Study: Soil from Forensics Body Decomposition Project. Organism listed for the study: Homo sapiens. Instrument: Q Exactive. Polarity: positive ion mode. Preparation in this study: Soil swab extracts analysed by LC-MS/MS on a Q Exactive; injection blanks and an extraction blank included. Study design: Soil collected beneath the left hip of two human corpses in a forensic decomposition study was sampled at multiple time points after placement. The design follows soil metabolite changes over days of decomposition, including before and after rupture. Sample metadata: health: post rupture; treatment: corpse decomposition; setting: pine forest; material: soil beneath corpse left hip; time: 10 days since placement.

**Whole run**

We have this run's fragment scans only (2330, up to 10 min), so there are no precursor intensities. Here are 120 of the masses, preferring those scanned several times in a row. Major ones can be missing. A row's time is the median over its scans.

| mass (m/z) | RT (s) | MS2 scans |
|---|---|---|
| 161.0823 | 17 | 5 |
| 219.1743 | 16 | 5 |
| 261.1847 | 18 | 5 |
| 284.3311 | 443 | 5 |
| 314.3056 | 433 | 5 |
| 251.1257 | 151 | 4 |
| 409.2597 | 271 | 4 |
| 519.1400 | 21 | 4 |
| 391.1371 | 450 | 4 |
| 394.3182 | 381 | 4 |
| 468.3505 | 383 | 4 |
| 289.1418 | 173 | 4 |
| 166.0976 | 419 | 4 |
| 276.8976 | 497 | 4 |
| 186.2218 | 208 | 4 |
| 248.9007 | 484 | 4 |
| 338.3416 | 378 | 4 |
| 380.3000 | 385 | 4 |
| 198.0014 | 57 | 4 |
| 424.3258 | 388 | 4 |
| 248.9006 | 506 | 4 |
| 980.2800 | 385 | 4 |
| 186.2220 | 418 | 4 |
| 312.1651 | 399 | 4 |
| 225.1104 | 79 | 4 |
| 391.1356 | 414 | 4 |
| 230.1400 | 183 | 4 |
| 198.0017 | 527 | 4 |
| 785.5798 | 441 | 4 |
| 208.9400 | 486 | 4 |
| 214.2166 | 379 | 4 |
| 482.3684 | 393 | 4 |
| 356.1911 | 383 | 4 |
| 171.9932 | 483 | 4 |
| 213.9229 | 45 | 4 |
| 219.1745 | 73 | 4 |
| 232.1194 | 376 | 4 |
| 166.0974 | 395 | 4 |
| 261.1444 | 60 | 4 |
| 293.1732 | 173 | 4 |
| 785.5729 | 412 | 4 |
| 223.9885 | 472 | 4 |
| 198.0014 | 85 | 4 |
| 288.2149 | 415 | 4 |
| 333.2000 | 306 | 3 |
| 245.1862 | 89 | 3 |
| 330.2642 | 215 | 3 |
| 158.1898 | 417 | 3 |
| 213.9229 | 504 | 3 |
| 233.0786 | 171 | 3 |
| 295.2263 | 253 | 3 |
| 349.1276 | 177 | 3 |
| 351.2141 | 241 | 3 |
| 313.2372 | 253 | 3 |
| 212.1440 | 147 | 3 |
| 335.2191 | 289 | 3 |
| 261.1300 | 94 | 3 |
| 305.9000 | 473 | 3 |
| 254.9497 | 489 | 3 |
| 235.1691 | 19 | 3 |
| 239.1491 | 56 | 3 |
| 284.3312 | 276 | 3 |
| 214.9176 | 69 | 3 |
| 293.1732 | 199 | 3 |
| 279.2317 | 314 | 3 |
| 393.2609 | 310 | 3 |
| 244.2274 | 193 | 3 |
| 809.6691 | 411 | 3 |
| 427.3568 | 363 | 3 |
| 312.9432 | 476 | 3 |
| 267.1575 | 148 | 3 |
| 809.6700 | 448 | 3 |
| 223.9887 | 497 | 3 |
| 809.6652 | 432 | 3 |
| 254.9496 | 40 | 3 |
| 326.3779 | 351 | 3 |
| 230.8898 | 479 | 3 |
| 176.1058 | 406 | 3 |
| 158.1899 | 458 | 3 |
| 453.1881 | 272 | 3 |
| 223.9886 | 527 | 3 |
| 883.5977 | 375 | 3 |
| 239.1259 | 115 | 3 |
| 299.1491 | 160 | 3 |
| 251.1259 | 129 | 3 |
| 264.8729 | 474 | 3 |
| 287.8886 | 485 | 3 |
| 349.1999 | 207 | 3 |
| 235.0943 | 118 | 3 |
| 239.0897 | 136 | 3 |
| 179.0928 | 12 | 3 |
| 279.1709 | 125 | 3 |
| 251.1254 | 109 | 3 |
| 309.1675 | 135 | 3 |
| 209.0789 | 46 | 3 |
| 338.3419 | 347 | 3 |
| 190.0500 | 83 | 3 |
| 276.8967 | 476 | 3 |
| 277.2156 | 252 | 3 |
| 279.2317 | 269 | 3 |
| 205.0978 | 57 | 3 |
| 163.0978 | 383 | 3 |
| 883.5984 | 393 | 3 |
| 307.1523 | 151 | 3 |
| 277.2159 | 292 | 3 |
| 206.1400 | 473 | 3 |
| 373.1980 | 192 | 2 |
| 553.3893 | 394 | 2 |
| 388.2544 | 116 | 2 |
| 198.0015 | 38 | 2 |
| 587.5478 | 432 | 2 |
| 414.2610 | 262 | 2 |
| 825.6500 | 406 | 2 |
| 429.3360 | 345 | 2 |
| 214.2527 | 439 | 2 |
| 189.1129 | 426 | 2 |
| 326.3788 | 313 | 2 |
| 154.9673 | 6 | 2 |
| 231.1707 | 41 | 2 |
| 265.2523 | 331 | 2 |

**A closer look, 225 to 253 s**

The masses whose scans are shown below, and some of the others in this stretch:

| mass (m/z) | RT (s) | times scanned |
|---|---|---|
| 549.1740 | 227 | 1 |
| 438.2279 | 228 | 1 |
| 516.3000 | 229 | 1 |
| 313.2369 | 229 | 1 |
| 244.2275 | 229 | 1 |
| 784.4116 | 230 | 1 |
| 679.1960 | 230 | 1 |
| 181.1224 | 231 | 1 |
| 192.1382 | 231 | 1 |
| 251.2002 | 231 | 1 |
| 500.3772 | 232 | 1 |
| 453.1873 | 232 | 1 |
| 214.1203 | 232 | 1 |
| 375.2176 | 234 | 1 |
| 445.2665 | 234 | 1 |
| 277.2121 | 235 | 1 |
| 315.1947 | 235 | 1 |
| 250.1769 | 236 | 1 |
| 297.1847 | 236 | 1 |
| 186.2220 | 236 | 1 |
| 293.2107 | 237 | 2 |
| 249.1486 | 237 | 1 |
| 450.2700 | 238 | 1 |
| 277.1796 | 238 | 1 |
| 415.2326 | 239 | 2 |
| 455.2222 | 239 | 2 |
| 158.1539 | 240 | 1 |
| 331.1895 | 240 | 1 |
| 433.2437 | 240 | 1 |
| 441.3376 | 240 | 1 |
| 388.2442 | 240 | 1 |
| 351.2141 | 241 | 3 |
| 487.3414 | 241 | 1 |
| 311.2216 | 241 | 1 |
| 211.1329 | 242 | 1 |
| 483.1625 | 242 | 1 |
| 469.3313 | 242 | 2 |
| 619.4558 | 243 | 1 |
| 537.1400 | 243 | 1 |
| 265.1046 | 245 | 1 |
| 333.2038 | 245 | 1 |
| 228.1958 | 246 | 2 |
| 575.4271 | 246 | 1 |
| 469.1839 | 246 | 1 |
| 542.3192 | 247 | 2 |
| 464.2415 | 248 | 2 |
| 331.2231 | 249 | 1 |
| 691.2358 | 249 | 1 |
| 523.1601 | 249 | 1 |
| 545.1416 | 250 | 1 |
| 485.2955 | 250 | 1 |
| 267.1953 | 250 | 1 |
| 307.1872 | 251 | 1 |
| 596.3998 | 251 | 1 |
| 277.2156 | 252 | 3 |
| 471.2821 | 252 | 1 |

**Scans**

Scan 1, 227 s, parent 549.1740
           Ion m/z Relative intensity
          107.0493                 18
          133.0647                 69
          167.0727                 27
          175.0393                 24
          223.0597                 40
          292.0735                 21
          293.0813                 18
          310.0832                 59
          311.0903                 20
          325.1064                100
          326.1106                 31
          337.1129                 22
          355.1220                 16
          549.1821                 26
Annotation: Likely formula C30H28O10 ([M+H]+, ion C30H29O10+). Confidence 0.85.
Peak assignments: m/z 549.1821 C30H29O10+ (precursor); m/z 325.1064 C19H17O5+; m/z 311.0903 C18H15O5+; m/z 310.0832 C18H14O5+•; m/z 293.0813 C18H13O4+; m/z 292.0735 C18H12O4+•; m/z 223.0597 C11H11O5+; m/z 175.0393 C10H7O3+; m/z 133.0647 C9H9O+; m/z 107.0493 C7H7O+

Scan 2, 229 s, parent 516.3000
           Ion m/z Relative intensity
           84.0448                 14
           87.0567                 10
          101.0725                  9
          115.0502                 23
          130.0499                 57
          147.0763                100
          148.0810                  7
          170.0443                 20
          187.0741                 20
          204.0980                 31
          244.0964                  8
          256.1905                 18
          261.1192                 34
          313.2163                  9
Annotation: Fragments with one fitting formula: 147.0763 C5H11N2O3+, 130.0499 C5H8NO3+, 115.0502 C4H7N2O2+, 84.0448 C4H6NO+.

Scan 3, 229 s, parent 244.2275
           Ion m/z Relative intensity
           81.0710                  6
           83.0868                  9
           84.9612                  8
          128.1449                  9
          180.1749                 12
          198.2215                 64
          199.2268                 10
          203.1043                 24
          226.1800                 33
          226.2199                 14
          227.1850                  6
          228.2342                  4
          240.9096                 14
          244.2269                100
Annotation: Likely formula C14H29NO2 ([M+H]+, ion C14H30NO2+).

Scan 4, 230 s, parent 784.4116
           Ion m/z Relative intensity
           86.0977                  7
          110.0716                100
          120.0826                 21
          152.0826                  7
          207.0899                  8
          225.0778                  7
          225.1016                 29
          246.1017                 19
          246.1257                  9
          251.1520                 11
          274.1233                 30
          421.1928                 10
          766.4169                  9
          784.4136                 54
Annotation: Likely formula C41H53N9O7 ([M+H]+, ion C41H54N9O7+). Confidence 0.95.
Peak assignments: m/z 784.4136 C41H54N9O7+ (precursor); m/z 246.1017 C16H12N3+; m/z 225.0778 C12H9N4O+; m/z 152.0826 C7H10N3O+; m/z 110.0716 C5H8N3+

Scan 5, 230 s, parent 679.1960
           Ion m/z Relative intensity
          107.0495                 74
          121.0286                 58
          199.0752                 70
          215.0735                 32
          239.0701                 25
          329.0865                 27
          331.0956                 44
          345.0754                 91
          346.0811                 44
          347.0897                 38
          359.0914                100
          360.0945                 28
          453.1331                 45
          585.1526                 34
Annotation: Likely formula C42H30O9 ([M+H]+, ion C42H31O9+). Confidence 0.82.
Possible structures for C42H30O9 [M+H]+ (probability): alpha-Viniferin, Oc1ccc(C2Oc3cc(O)cc4c3C2c2cc(O)cc3c2C(c2cc(O)cc5c2C4C(c2ccc(O)cc2)O5)C(c2ccc(O)cc2)O3)cc1 (0.06); Oc1ccc(-c2oc3cc(O)c4c5c3c2-c2cc(O)cc(O)c2C(c2ccc(O)cc2)C5C(c2cc(O)cc(O)c2)C4c2ccc(O)cc2)cc1 (in silico) (0.04); something else (0.90)
Peak assignments: m/z 585.1526 C36H25O8+; m/z 453.1331 C28H21O6+; m/z 359.0914 C22H15O5+; m/z 345.0754 C21H13O5+; m/z 331.0956 C21H15O4+; m/z 329.0865 C14H17O9+; m/z 239.0701 C15H11O3+; m/z 199.0752 C13H11O2+; m/z 121.0286 C7H5O2+; m/z 107.0495 C7H7O+

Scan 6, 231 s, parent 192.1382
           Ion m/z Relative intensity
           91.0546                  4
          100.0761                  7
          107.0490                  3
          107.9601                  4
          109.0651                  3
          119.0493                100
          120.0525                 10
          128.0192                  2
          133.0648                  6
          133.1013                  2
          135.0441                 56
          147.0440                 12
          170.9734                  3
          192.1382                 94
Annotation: The ion is C12H18NO+. Confidence 1.00. Likely class: Benzene and substituted derivatives.
Peak assignments: m/z 192.1382 C12H18NO+ (precursor); m/z 133.0648 C9H9O+; m/z 119.0493 C8H7O+; m/z 100.0761 C5H10NO+

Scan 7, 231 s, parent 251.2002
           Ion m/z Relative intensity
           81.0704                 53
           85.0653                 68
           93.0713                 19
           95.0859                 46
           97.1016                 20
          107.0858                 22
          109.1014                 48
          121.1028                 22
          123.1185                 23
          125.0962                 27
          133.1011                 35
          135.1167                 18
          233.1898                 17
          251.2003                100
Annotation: The ion is C16H27O2+. Confidence 1.00.
Peak assignments: m/z 251.2003 C16H27O2+ (precursor); m/z 233.1898 C16H25O+; m/z 135.1167 C10H15+; m/z 133.1011 C10H13+; m/z 125.0962 C8H13O+; m/z 109.1014 C8H13+; m/z 107.0858 C8H11+; m/z 97.1016 C7H13+; m/z 95.0859 C7H11+; m/z 85.0653 C5H9O+; m/z 81.0704 C6H9+

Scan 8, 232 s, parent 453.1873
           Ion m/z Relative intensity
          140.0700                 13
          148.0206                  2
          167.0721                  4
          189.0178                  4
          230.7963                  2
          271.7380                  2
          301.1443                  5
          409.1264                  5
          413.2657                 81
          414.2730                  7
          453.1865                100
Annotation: Tentative composition C21H34KO8+. This ion alone may not settle the call.

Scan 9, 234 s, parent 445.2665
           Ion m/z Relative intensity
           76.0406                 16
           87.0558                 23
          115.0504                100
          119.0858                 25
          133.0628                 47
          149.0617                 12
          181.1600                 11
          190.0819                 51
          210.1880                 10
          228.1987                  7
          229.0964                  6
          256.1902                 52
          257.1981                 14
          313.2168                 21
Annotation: Fragments with one fitting formula: 119.0858 C9H11+, 115.0504 C4H7N2O2+, 87.0558 C3H7N2O+.

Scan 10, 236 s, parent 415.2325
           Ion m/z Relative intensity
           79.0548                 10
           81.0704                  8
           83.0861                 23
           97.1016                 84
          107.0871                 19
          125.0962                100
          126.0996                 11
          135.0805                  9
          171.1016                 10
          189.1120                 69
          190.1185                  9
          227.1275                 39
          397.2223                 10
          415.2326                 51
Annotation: The ion is C21H35O8+. Confidence 0.94.
Peak assignments: m/z 415.2326 C21H35O8+ (precursor); m/z 397.2223 C21H33O7+; m/z 227.1275 C12H19O4+; m/z 189.1120 C9H17O4+; m/z 171.1016 C9H15O3+; m/z 135.0805 C9H11O+; m/z 125.0962 C8H13O+; m/z 97.1016 C7H13+; m/z 83.0861 C6H11+; m/z 81.0704 C6H9+; m/z 79.0548 C6H7+

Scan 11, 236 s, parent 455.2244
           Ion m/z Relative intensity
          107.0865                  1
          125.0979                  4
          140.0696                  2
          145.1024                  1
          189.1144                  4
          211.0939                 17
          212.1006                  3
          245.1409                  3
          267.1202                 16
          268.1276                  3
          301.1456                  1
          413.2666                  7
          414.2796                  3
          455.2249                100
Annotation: Tentative composition C21H36NaO9+.
Peak assignments: m/z 455.2249 C21H36NaO9+ (precursor); m/z 301.1456 C18H21O4+; m/z 267.1202 C12H20NaO5+; m/z 211.0939 C9H16NaO4+; m/z 145.1024 C11H13+; m/z 107.0865 C8H11+

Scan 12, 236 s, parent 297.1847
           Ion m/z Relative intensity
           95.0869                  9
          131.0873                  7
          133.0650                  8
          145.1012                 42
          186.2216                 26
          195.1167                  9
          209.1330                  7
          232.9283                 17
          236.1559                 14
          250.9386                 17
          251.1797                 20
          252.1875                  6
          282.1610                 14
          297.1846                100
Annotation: The ion is C20H25O2+. This ion alone may not settle the call. Confidence 0.97.
Peak assignments: m/z 297.1846 C20H25O2+ (precursor); m/z 282.1610 C19H22O2+•; m/z 252.1875 C19H24+•; m/z 251.1797 C19H23+; m/z 236.1559 C18H20+•; m/z 209.1330 C16H17+; m/z 195.1167 C15H15+; m/z 145.1012 C11H13+; m/z 133.0650 C9H9O+

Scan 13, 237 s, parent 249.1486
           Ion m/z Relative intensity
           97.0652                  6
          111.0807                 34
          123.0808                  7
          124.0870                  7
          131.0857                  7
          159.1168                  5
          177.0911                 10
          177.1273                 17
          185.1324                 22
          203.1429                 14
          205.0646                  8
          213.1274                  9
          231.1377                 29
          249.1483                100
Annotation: The ion is C15H21O3+. Confidence 1.00.
Peak assignments: m/z 249.1483 C15H21O3+ (precursor); m/z 231.1377 C15H19O2+; m/z 213.1274 C15H17O+; m/z 203.1429 C14H19O+; m/z 185.1324 C14H17+; m/z 177.1273 C12H17O+; m/z 177.0911 C11H13O2+; m/z 159.1168 C12H15+; m/z 131.0857 C10H11+; m/z 123.0808 C8H11O+; m/z 111.0807 C7H11O+; m/z 97.0652 C6H9O+

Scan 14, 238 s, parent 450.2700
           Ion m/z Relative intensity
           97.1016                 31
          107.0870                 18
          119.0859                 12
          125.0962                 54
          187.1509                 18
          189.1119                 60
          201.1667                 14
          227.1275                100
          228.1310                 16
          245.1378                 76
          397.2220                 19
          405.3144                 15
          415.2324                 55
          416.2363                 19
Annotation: Tentative composition C21H40NO9+.
Peak assignments: m/z 415.2324 C21H35O8+; m/z 397.2220 C21H33O7+; m/z 245.1378 C12H21O5+; m/z 227.1275 C12H19O4+; m/z 189.1119 C9H17O4+; m/z 125.0962 C8H13O+; m/z 119.0859 C9H11+; m/z 97.1016 C7H13+

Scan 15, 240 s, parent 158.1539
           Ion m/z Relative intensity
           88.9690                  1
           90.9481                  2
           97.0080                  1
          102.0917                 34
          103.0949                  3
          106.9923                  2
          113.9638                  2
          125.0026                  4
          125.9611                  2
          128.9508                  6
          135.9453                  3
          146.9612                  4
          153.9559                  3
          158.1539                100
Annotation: Likely formula C9H19NO ([M+H]+, ion C9H20NO+). Confidence 0.97.
Peak assignments: m/z 158.1539 C9H20NO+ (precursor); m/z 102.0917 C5H12NO+

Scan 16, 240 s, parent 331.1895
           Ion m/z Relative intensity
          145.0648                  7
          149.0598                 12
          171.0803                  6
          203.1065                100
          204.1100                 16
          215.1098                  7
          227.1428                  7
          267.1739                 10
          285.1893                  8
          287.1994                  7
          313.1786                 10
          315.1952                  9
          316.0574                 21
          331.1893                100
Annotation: [M+H]+ of C20H26O4; best candidate, uncertain: 15-Hydroxy-7-oxodehydroabietic acid, CC(C)(O)c1ccc2c(c1)C(=O)CC1C(C)(C(=O)O)CCCC21C. Confidence 0.59.
Possible structures for C20H26O4 [M+H]+ (probability): 15-Hydroxy-7-oxodehydroabietic acid, CC(C)(O)c1ccc2c(c1)C(=O)CC1C(C)(C(=O)O)CCCC21C (0.59); something else (0.41)
Peak assignments: m/z 331.1893 C20H27O4+ (precursor); m/z 313.1786 C20H25O3+; m/z 287.1994 C19H27O2+; m/z 267.1739 C19H23O+; m/z 227.1428 C16H19O+; m/z 203.1065 C13H15O2+; m/z 171.0803 C12H11O+; m/z 149.0598 C9H9O2+; m/z 145.0648 C10H9O+

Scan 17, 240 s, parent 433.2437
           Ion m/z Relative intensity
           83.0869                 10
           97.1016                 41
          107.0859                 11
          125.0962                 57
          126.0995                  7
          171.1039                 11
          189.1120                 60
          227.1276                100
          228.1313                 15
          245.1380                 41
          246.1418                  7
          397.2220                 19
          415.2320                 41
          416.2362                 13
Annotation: Tentative composition C21H37O9+.
Peak assignments: m/z 415.2320 C21H35O8+; m/z 397.2220 C21H33O7+; m/z 245.1380 C12H21O5+; m/z 227.1276 C12H19O4+; m/z 189.1120 C9H17O4+; m/z 125.0962 C8H13O+; m/z 107.0859 C8H11+; m/z 97.1016 C7H13+

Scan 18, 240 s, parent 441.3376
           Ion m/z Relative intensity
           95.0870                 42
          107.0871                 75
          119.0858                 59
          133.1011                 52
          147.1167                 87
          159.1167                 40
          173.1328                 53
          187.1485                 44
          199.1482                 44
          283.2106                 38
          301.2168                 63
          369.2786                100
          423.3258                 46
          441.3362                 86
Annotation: The ion is C29H45O3+.

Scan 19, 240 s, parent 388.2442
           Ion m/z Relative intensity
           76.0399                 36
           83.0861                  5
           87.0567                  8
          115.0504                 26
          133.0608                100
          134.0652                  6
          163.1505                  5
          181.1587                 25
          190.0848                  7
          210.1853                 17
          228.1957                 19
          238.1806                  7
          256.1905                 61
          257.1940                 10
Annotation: Tentative composition C18H34N3O6+. Confidence 0.57.
Peak assignments: m/z 256.1905 C14H26NO3+; m/z 238.1806 C14H24NO2+; m/z 228.1957 C13H26NO2+; m/z 210.1853 C13H24NO+; m/z 181.1587 C12H21O+; m/z 133.0608 C4H9N2O3+; m/z 115.0504 C4H7N2O2+; m/z 83.0861 C6H11+; m/z 76.0399 C2H6NO2+

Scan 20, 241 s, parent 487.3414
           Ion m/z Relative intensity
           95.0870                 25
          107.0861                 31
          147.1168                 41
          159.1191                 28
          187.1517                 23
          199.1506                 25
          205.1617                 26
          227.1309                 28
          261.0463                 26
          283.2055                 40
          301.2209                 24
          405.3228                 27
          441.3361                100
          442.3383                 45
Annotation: Tentative composition C30H47O5+. This ion alone may not settle the call. Some main peaks are unassigned, so the spectrum may be mixed.

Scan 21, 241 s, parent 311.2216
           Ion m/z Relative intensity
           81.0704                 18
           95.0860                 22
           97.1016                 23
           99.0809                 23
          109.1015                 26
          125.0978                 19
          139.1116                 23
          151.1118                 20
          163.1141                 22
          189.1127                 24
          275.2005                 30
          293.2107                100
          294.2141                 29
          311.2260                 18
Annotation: The ion is C18H31O4+. Confidence 1.00.
Peak assignments: m/z 311.2260 C18H31O4+ (precursor); m/z 293.2107 C18H29O3+; m/z 275.2005 C18H27O2+; m/z 189.1127 C9H17O4+; m/z 151.1118 C10H15O+; m/z 139.1116 C9H15O+; m/z 109.1015 C8H13+; m/z 99.0809 C6H11O+; m/z 97.1016 C7H13+; m/z 95.0860 C7H11+; m/z 81.0704 C6H9+

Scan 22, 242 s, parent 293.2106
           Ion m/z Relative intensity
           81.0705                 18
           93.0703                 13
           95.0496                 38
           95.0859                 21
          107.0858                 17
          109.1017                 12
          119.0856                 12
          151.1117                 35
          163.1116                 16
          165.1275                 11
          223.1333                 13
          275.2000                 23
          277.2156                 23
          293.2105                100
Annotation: The ion is C18H29O3+. Confidence 1.00. Likely class: Fatty Acyls.
Peak assignments: m/z 293.2105 C18H29O3+ (precursor); m/z 275.2000 C18H27O2+; m/z 223.1333 C13H19O3+; m/z 165.1275 C11H17O+; m/z 163.1116 C11H15O+; m/z 151.1117 C10H15O+; m/z 119.0856 C9H11+; m/z 109.1017 C8H13+; m/z 107.0858 C8H11+; m/z 95.0859 C7H11+; m/z 95.0496 C6H7O+; m/z 93.0703 C7H9+; m/z 81.0705 C6H9+

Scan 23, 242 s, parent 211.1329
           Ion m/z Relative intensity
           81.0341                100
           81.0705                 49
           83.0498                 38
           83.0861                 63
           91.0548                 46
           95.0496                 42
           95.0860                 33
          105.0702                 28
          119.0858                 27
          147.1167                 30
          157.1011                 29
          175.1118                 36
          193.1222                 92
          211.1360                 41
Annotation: The ion is C12H19O3+. Confidence 1.00.
Possible structures for C12H18O3 [M+H]+ (probability): 2-furan-octanoic acid, O=C(O)CCCCCCCc1ccco1 (0.30); something else (0.70)
Peak assignments: m/z 193.1222 C12H17O2+; m/z 175.1118 C12H15O+; m/z 157.1011 C12H13+; m/z 147.1167 C11H15+; m/z 119.0858 C9H11+; m/z 105.0702 C8H9+; m/z 95.0860 C7H11+; m/z 95.0496 C6H7O+; m/z 91.0548 C7H7+; m/z 83.0861 C6H11+; m/z 83.0498 C5H7O+; m/z 81.0705 C6H9+; m/z 81.0341 C5H5O+

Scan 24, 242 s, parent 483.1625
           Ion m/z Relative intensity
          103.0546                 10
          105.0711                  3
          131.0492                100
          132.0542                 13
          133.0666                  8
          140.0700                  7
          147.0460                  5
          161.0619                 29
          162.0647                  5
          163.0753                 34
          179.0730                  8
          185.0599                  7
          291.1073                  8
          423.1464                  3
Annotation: Likely formula C24H28O9 ([M+Na]+, ion C24H28NaO9+). Confidence 0.97.
Possible structures for C24H28O9 [M+Na]+ (probability): COc1cc(C(O)C(COC(C)=O)Oc2ccc(C=CCOC(C)=O)cc2OC)ccc1O (0.50); COc1cc(C(O)C(COC(C)=O)Oc2ccc(C=CCOC(C)=O)cc2)cc(OC)c1O (0.04); something else (0.46)
Peak assignments: m/z 185.0599 C12H9O2+; m/z 163.0753 C10H11O2+; m/z 131.0492 C9H7O+; m/z 103.0546 C8H7+

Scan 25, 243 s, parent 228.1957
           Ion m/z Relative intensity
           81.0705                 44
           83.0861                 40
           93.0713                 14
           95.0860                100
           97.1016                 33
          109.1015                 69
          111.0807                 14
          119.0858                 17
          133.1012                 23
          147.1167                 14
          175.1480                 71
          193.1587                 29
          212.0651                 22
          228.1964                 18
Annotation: The ion is C13H26NO2+. Confidence 1.00. Likely class: Fatty Acyls.
Peak assignments: m/z 228.1964 C13H26NO2+ (precursor); m/z 193.1587 C13H21O+; m/z 175.1480 C13H19+; m/z 147.1167 C11H15+; m/z 133.1012 C10H13+; m/z 119.0858 C9H11+; m/z 111.0807 C7H11O+; m/z 109.1015 C8H13+; m/z 97.1016 C7H13+; m/z 95.0860 C7H11+; m/z 83.0861 C6H11+; m/z 81.0705 C6H9+

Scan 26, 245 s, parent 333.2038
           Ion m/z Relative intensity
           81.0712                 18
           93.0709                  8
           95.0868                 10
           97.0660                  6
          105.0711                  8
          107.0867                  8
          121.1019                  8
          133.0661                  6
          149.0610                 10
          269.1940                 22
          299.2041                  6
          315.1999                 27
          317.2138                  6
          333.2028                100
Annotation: Fragments with one fitting formula: 121.1019 C9H13+, 107.0867 C8H11+, 105.0711 C8H9+, 97.0660 C6H9O+, 93.0709 C7H9+.

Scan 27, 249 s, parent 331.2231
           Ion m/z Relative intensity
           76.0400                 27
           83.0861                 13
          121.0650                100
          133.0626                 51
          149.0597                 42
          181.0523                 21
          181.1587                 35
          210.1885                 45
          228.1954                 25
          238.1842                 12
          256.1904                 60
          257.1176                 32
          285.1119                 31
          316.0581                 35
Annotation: Mass differences fit C2H5NO2 to 256.1904. Fragments with one fitting formula: 83.0861 C6H11+, 76.0400 C2H6NO2+.

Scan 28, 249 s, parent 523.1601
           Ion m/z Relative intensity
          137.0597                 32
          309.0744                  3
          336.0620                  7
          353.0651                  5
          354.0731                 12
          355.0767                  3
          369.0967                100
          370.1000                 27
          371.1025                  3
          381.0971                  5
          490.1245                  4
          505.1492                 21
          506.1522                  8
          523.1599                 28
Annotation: Mass differences fit H2O to 505.1492.

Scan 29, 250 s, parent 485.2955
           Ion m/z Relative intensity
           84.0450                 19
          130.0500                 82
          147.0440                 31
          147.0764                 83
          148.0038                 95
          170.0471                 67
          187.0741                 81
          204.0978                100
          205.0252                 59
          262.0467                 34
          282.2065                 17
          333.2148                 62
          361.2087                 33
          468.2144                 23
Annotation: Fragments with one fitting formula: 147.0764 C5H11N2O3+, 130.0500 C5H8NO3+, 84.0450 C4H6NO+.

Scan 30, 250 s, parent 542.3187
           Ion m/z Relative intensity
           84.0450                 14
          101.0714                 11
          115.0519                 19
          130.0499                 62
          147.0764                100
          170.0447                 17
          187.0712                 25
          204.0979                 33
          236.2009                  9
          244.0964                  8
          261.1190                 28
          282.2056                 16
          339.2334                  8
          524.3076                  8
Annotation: Fragments with one fitting formula: 147.0764 C5H11N2O3+, 130.0499 C5H8NO3+, 101.0714 C4H9N2O+, 84.0450 C4H6NO+.

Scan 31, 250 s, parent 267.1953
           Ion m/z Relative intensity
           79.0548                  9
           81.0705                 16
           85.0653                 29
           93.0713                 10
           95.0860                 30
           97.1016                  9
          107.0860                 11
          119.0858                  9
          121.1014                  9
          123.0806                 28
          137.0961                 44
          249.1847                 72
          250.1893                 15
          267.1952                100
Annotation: Likely formula C16H26O3 ([M+H]+, ion C16H27O3+). Confidence 0.81.
Possible structures for C16H26O3 [M+H]+ (probability): 9-(5-propylfuran-2-yl)nonanoic acid, CCCc1ccc(CCCCCCCCC(=O)O)o1 (0.15); 5-Butyl-2-furanoctanoic acid, CCCCc1ccc(CCCCCCCC(=O)O)o1 (0.13); something else (0.72)
Peak assignments: m/z 267.1952 C16H27O3+ (precursor); m/z 249.1847 C16H25O2+; m/z 137.0961 C9H13O+; m/z 123.0806 C8H11O+; m/z 121.1014 C9H13+; m/z 119.0858 C9H11+; m/z 107.0860 C8H11+; m/z 97.1016 C7H13+; m/z 95.0860 C7H11+; m/z 85.0653 C5H9O+; m/z 81.0705 C6H9+; m/z 79.0548 C6H7+

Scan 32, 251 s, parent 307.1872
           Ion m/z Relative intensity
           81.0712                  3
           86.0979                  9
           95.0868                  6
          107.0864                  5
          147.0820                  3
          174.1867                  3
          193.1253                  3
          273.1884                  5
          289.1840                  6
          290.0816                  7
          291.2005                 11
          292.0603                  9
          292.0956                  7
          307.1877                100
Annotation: Fragments with one fitting formula: 174.1867 C10H24NO+, 107.0864 C8H11+.

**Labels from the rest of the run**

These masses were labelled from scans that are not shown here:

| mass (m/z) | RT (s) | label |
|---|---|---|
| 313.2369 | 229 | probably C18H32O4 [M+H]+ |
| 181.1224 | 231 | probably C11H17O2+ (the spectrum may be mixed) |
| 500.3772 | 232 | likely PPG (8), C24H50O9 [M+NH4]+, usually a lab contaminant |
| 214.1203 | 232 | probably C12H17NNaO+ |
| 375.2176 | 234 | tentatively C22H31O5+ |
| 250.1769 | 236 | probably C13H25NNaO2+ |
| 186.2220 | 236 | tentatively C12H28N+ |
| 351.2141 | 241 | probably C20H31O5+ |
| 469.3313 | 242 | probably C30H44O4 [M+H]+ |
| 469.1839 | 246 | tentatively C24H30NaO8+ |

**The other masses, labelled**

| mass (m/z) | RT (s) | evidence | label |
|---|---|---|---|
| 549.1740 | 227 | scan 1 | probably C30H28O10 [M+H]+ |
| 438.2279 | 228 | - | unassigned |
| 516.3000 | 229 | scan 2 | unassigned |
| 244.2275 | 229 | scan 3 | probably C14H29NO2 [M+H]+ |
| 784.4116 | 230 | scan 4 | probably C41H53N9O7 [M+H]+ |
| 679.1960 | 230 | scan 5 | probably C42H30O9 [M+H]+ |
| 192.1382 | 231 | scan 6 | C12H18NO+ |
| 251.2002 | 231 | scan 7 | C16H27O2+ |
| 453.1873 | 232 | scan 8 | tentatively C21H34KO8+ |
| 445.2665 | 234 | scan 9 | unassigned |
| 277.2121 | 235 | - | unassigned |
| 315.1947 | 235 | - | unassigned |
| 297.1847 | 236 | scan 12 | probably C20H25O2+ |
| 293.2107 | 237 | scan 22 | C18H29O3+ |
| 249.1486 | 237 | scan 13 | C15H21O3+ |
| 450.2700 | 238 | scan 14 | tentatively C21H40NO9+ |
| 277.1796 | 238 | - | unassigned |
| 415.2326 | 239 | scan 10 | C21H35O8+ |
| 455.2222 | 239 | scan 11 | tentatively C21H36NaO9+ |
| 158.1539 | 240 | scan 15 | probably C9H19NO [M+H]+ |
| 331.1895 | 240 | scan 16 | tentatively 15-Hydroxy-7-oxodehydroabietic acid, C20H26O4 [M+H]+ |
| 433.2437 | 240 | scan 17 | tentatively C21H37O9+ |
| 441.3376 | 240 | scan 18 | probably C29H45O3+ |
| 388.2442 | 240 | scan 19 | tentatively C18H34N3O6+ |
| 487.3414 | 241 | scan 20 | tentatively C30H47O5+ (the spectrum may be mixed) |
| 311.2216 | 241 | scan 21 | C18H31O4+ |
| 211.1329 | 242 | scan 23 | C12H19O3+ |
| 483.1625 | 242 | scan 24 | probably C24H28O9 [M+Na]+ |
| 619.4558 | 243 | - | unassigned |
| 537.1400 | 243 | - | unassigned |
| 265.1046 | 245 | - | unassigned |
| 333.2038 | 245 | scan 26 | unassigned |
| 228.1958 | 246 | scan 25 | C13H26NO2+ |
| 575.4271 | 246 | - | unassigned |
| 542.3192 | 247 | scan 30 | unassigned |
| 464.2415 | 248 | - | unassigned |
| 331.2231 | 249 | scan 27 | unassigned |
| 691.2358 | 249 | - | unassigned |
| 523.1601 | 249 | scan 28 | unassigned |
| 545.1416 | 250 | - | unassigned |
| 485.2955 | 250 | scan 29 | unassigned |
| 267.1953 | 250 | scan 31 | probably C16H26O3 [M+H]+ |
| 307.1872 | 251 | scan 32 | unassigned |
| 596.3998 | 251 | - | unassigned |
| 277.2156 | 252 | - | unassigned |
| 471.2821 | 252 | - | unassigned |